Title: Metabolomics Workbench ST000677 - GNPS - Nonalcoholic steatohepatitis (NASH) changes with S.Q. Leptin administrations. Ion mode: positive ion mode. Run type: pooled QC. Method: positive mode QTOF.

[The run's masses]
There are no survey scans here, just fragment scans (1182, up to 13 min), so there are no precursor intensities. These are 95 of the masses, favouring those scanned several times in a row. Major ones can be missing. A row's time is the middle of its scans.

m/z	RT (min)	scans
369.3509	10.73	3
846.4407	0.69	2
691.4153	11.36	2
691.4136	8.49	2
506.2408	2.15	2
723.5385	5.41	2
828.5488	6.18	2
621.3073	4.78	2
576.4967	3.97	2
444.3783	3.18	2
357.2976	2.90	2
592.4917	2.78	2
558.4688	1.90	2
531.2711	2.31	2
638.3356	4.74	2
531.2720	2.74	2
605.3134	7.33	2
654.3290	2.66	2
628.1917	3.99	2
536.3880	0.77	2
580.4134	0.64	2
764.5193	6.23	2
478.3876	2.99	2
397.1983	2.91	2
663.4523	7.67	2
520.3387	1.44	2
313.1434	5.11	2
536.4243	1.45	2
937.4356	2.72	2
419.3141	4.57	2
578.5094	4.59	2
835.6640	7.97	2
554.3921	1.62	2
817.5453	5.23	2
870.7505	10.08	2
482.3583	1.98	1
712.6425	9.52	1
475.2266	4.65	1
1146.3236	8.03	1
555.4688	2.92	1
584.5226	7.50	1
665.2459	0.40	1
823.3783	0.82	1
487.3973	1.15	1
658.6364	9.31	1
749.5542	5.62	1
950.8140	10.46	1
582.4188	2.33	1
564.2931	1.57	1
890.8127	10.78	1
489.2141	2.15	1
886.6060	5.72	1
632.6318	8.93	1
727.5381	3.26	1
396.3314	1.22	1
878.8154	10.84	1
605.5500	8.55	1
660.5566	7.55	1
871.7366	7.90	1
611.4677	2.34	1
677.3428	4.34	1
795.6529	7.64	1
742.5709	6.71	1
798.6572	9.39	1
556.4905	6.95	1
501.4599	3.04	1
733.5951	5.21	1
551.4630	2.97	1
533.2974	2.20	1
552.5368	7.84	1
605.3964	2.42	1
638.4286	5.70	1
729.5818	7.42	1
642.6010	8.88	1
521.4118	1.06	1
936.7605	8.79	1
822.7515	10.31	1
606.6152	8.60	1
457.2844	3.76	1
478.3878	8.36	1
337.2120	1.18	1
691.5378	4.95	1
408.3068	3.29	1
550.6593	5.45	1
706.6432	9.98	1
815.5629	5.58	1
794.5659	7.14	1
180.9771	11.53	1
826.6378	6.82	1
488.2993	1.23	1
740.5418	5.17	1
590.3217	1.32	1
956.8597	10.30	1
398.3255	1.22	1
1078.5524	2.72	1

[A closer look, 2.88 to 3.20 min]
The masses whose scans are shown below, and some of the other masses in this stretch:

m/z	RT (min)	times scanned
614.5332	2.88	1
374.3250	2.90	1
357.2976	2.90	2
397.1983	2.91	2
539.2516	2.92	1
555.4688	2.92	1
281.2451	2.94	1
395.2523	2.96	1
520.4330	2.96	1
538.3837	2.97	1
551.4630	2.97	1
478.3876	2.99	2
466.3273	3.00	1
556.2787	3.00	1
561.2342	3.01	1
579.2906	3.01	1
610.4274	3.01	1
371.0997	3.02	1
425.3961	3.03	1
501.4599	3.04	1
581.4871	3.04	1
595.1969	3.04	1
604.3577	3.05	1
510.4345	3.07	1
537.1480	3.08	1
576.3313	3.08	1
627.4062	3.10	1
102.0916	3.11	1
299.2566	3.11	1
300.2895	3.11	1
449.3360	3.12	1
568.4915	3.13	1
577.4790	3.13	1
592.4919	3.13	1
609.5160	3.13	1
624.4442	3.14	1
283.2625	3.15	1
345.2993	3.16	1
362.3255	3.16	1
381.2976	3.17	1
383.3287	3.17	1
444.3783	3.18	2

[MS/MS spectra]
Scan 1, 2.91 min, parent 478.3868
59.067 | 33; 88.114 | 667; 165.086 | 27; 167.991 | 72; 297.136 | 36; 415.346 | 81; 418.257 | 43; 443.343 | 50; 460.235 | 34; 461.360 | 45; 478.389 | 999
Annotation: Ion formula C29H52NO4+; adduct and structure open. A better scan would help confirm this.

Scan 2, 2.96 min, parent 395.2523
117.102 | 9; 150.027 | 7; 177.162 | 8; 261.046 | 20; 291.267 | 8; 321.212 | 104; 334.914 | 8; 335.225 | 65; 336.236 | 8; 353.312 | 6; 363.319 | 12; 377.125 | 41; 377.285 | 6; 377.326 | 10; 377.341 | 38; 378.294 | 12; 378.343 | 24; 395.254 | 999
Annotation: Tentative composition C24H36NaO3+. A better scan would help confirm this.

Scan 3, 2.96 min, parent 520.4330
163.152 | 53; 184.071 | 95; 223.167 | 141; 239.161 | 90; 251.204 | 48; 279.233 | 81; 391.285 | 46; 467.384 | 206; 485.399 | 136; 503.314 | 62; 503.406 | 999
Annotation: Precursor loses NH3 to 503.406, H2O + NH3 to 485.399. Formula: undetermined. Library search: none.

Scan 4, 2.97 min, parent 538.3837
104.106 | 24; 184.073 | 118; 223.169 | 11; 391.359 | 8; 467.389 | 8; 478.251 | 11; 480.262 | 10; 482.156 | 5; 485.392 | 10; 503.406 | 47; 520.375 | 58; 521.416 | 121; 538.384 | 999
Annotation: Fragments are those of a lysophosphatidylcholine. Mass fits LPC 19:0, C27H56NO7P, as [M+H]+.
Peak formulas, by exact mass:
- m/z 104.106 C5H14NO+
- m/z 184.073 C5H15NO4P+
- m/z 223.169 C14H23O2+
- m/z 520.375 C27H55NO6P+ (loss of H2O)
- m/z 538.384 C27H57NO7P+ (precursor)

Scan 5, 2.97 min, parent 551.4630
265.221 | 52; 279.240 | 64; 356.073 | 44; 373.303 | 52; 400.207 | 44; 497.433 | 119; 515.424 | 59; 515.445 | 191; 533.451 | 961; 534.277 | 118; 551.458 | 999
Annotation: Precursor loses 2 H2O to 515.445, 3 H2O to 497.433. Formula: undetermined. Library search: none.

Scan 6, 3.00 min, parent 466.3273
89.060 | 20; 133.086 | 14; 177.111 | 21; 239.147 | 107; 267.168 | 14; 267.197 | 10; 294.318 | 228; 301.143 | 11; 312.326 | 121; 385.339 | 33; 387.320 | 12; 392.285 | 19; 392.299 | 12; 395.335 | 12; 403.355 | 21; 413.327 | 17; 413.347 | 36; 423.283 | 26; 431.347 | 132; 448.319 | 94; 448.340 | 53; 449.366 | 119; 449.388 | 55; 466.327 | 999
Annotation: Ion formula C23H49NO6P+; adduct and structure open. A better scan would help confirm this.

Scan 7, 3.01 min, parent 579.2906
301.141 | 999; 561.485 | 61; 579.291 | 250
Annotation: Ion formula C32H44NaO8+; adduct and structure open.
Peak formulas, by exact mass:
- m/z 301.141 C16H22NaO4+
- m/z 579.291 C32H44NaO8+ (precursor)

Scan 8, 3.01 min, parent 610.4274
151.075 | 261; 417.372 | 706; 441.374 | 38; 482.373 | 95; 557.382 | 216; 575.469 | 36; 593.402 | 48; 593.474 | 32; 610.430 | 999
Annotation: Ion C34H60NO8+, likely [M+NH4]+ of C34H56O8; structure open. Class: Prenol lipids.
Peak formulas, by exact mass:
- m/z 151.075 C9H11O2+
- m/z 417.372 C28H49O2+ (loss of C6H11NO6)
- m/z 441.374 C30H49O2+ (loss of C4H11NO6)
- m/z 482.373 C32H50O3+•
- m/z 557.382 C34H53O6+ (loss of 2 H2O + NH3)
- m/z 593.402 C34H57O8+ (loss of NH3)
- m/z 610.430 C34H60NO8+ (precursor)
Possible structures for C34H56O8 [M+NH4]+ (probability):
- Cc1c(OC2OC(C(=O)O)C(O)C(O)C2O)cc2c(c1C)OC(C)(CCCC(C)CCCC(C)CCCC(C)C)CC2 (in silico): 0.19
- not listed: 0.81

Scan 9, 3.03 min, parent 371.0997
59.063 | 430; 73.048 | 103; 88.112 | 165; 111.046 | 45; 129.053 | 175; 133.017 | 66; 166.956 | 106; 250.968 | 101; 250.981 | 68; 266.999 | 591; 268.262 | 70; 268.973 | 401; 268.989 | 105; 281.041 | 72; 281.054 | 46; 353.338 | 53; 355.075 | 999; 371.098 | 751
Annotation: Likely siloxane background ion.

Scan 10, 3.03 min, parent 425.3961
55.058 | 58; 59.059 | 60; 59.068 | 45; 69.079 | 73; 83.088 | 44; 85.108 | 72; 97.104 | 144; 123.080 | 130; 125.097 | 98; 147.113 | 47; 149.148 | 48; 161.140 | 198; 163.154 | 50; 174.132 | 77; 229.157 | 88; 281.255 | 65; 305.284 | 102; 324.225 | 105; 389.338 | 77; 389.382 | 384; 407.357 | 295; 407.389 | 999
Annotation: Tentative composition C27H53O3+.

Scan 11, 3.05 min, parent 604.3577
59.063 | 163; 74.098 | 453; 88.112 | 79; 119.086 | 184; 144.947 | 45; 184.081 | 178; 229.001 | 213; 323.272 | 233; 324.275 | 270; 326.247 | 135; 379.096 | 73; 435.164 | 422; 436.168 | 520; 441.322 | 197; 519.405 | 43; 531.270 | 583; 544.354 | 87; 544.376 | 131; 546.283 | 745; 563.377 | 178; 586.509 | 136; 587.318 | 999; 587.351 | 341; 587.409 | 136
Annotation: Fragments with one fitting formula: 119.086 C9H11+, 88.112 C5H14N+. Formula: undetermined. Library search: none.

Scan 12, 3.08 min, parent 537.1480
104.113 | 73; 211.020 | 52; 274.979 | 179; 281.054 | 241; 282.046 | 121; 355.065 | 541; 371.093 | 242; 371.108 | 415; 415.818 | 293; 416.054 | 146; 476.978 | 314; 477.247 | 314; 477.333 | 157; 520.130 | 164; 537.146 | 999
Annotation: Likely siloxane background ion. A better scan would help confirm this.

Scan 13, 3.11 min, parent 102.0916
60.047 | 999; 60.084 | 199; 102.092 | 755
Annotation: Tentative composition C5H12NO+.

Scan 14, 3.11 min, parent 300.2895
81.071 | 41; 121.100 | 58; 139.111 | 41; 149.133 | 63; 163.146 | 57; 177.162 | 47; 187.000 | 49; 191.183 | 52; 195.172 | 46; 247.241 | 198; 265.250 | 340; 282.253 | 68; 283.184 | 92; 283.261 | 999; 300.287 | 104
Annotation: Tentative composition C18H38NO2+. This ion alone may not settle the call.
Peak formulas, by exact mass:
- m/z 81.071 C6H9+
- m/z 121.100 C9H13+
- m/z 139.111 C9H15O+
- m/z 149.133 C11H17+
- m/z 247.241 C18H31+ (loss of 2 H2O + NH3)
- m/z 283.261 C18H35O2+ (loss of NH3)
- m/z 300.287 C18H38NO2+ (precursor)

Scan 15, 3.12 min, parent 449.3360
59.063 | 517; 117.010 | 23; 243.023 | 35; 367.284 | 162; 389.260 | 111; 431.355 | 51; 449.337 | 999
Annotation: Tentative composition C26H45N2O4+. This ion alone may not settle the call.

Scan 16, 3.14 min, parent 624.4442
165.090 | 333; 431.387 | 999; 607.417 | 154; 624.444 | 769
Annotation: Ion C35H62NO8+, likely [M+NH4]+ of C35H58O8; structure open. Class: Prenol lipids.
Peak formulas, by exact mass:
- m/z 165.090 C10H13O2+
- m/z 431.387 C29H51O2+ (loss of C6H11NO6)
- m/z 607.417 C35H59O8+ (loss of NH3)
- m/z 624.444 C35H62NO8+ (precursor)
Possible structures for C35H58O8 [M+NH4]+ (probability):
- Cc1c(C)c2c(c(C)c1OC1OC(C(=O)O)C(O)C(O)C1O)CCC(C)(CCCC(C)CCCC(C)CCCC(C)C)O2 (in silico): 0.23
- not listed: 0.77

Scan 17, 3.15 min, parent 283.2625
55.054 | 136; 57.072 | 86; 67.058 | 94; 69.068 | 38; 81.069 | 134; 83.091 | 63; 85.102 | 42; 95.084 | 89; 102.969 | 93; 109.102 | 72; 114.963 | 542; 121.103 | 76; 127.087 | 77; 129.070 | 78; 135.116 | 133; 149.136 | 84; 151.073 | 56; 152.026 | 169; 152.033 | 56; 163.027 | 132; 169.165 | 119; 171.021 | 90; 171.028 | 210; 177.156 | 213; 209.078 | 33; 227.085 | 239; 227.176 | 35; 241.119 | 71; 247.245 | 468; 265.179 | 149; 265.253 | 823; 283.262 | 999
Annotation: Ion C18H35O2+, likely [M+H]+ of C18H34O2; structure open.

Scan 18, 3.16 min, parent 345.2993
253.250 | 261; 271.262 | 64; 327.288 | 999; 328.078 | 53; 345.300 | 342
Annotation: A weak lead: MG 17:0, C20H40O4, [M+H]+.
Peak formulas, by exact mass:
- m/z 271.262 C17H35O2+ (loss of C3H6O2)
- m/z 327.288 C20H39O3+ (loss of H2O)
- m/z 345.300 C20H41O4+ (precursor)

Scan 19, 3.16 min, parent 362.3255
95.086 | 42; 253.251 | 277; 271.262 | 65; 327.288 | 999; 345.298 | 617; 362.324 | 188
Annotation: Comes out with scan 18, and the two masses fit one molecule, C20H40O4, as [M+H]+ there and [M+NH4]+ here. Probably MG 17:0, C20H40O4, as [M+NH4]+.
Peak formulas, by exact mass:
- m/z 95.086 C7H11+
- m/z 253.251 C17H33O+
- m/z 271.262 C17H35O2+ (loss of C3H9NO2)
- m/z 327.288 C20H39O3+ (loss of H2O + NH3)
- m/z 345.298 C20H41O4+ (loss of NH3)
- m/z 362.324 C20H44NO4+ (precursor)

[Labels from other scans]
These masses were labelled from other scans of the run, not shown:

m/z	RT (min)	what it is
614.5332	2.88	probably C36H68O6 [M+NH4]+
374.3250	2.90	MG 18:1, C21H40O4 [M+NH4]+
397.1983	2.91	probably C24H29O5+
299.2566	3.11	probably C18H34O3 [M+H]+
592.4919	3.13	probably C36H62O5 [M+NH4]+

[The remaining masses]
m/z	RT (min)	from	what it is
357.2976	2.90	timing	probably [M+H]+ of the molecule that gives 374.3250 (MG 18:1)
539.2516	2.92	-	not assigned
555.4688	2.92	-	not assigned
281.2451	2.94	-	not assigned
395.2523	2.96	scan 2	tentatively C24H36NaO3+
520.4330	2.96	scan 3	not assigned
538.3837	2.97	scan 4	LPC 19:0, C27H56NO7P [M+H]+
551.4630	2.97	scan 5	not assigned
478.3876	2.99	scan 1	probably C29H52NO4+
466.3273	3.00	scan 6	probably C23H49NO6P+
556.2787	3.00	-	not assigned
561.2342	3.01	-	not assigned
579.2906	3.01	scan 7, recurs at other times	C32H44NaO8+ (perhaps background, or a peak's tail)
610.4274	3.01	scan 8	probably C34H56O8 [M+NH4]+
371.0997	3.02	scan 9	probably a siloxane background ion
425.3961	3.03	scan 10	tentatively C27H53O3+
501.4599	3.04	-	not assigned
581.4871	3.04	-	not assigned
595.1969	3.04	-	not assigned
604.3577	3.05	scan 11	not assigned
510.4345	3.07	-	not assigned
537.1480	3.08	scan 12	probably a siloxane background ion
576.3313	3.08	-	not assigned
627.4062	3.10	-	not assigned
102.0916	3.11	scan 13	tentatively C5H12NO+
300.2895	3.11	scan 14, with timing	probably [M+NH4]+ of the molecule that gives 283.2625 (C18H34O2)
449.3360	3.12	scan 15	tentatively C26H45N2O4+
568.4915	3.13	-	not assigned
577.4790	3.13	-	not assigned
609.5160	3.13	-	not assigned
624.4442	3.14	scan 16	probably C35H58O8 [M+NH4]+
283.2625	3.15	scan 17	probably C18H34O2 [M+H]+
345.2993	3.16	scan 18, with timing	probably [M+H]+ of the molecule that gives 362.3255 (likely MG 17:0)
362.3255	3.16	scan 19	likely MG 17:0, C20H40O4 [M+NH4]+
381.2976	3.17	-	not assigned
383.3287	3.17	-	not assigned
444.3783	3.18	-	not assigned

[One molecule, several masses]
- At 2.90 min, 2 masses probably come from one molecule, MG 18:1 (C21H40O4): 374.3250 [M+NH4]+ and 357.2976 [M+H]+.
- At 3.15 min, 2 masses probably come from one molecule, C18H34O2: 283.2625 [M+H]+ and 300.2895 [M+NH4]+.
- At 3.16 min, 2 masses probably come from one molecule, likely MG 17:0 (C20H40O4): 362.3255 [M+NH4]+ and 345.2993 [M+H]+.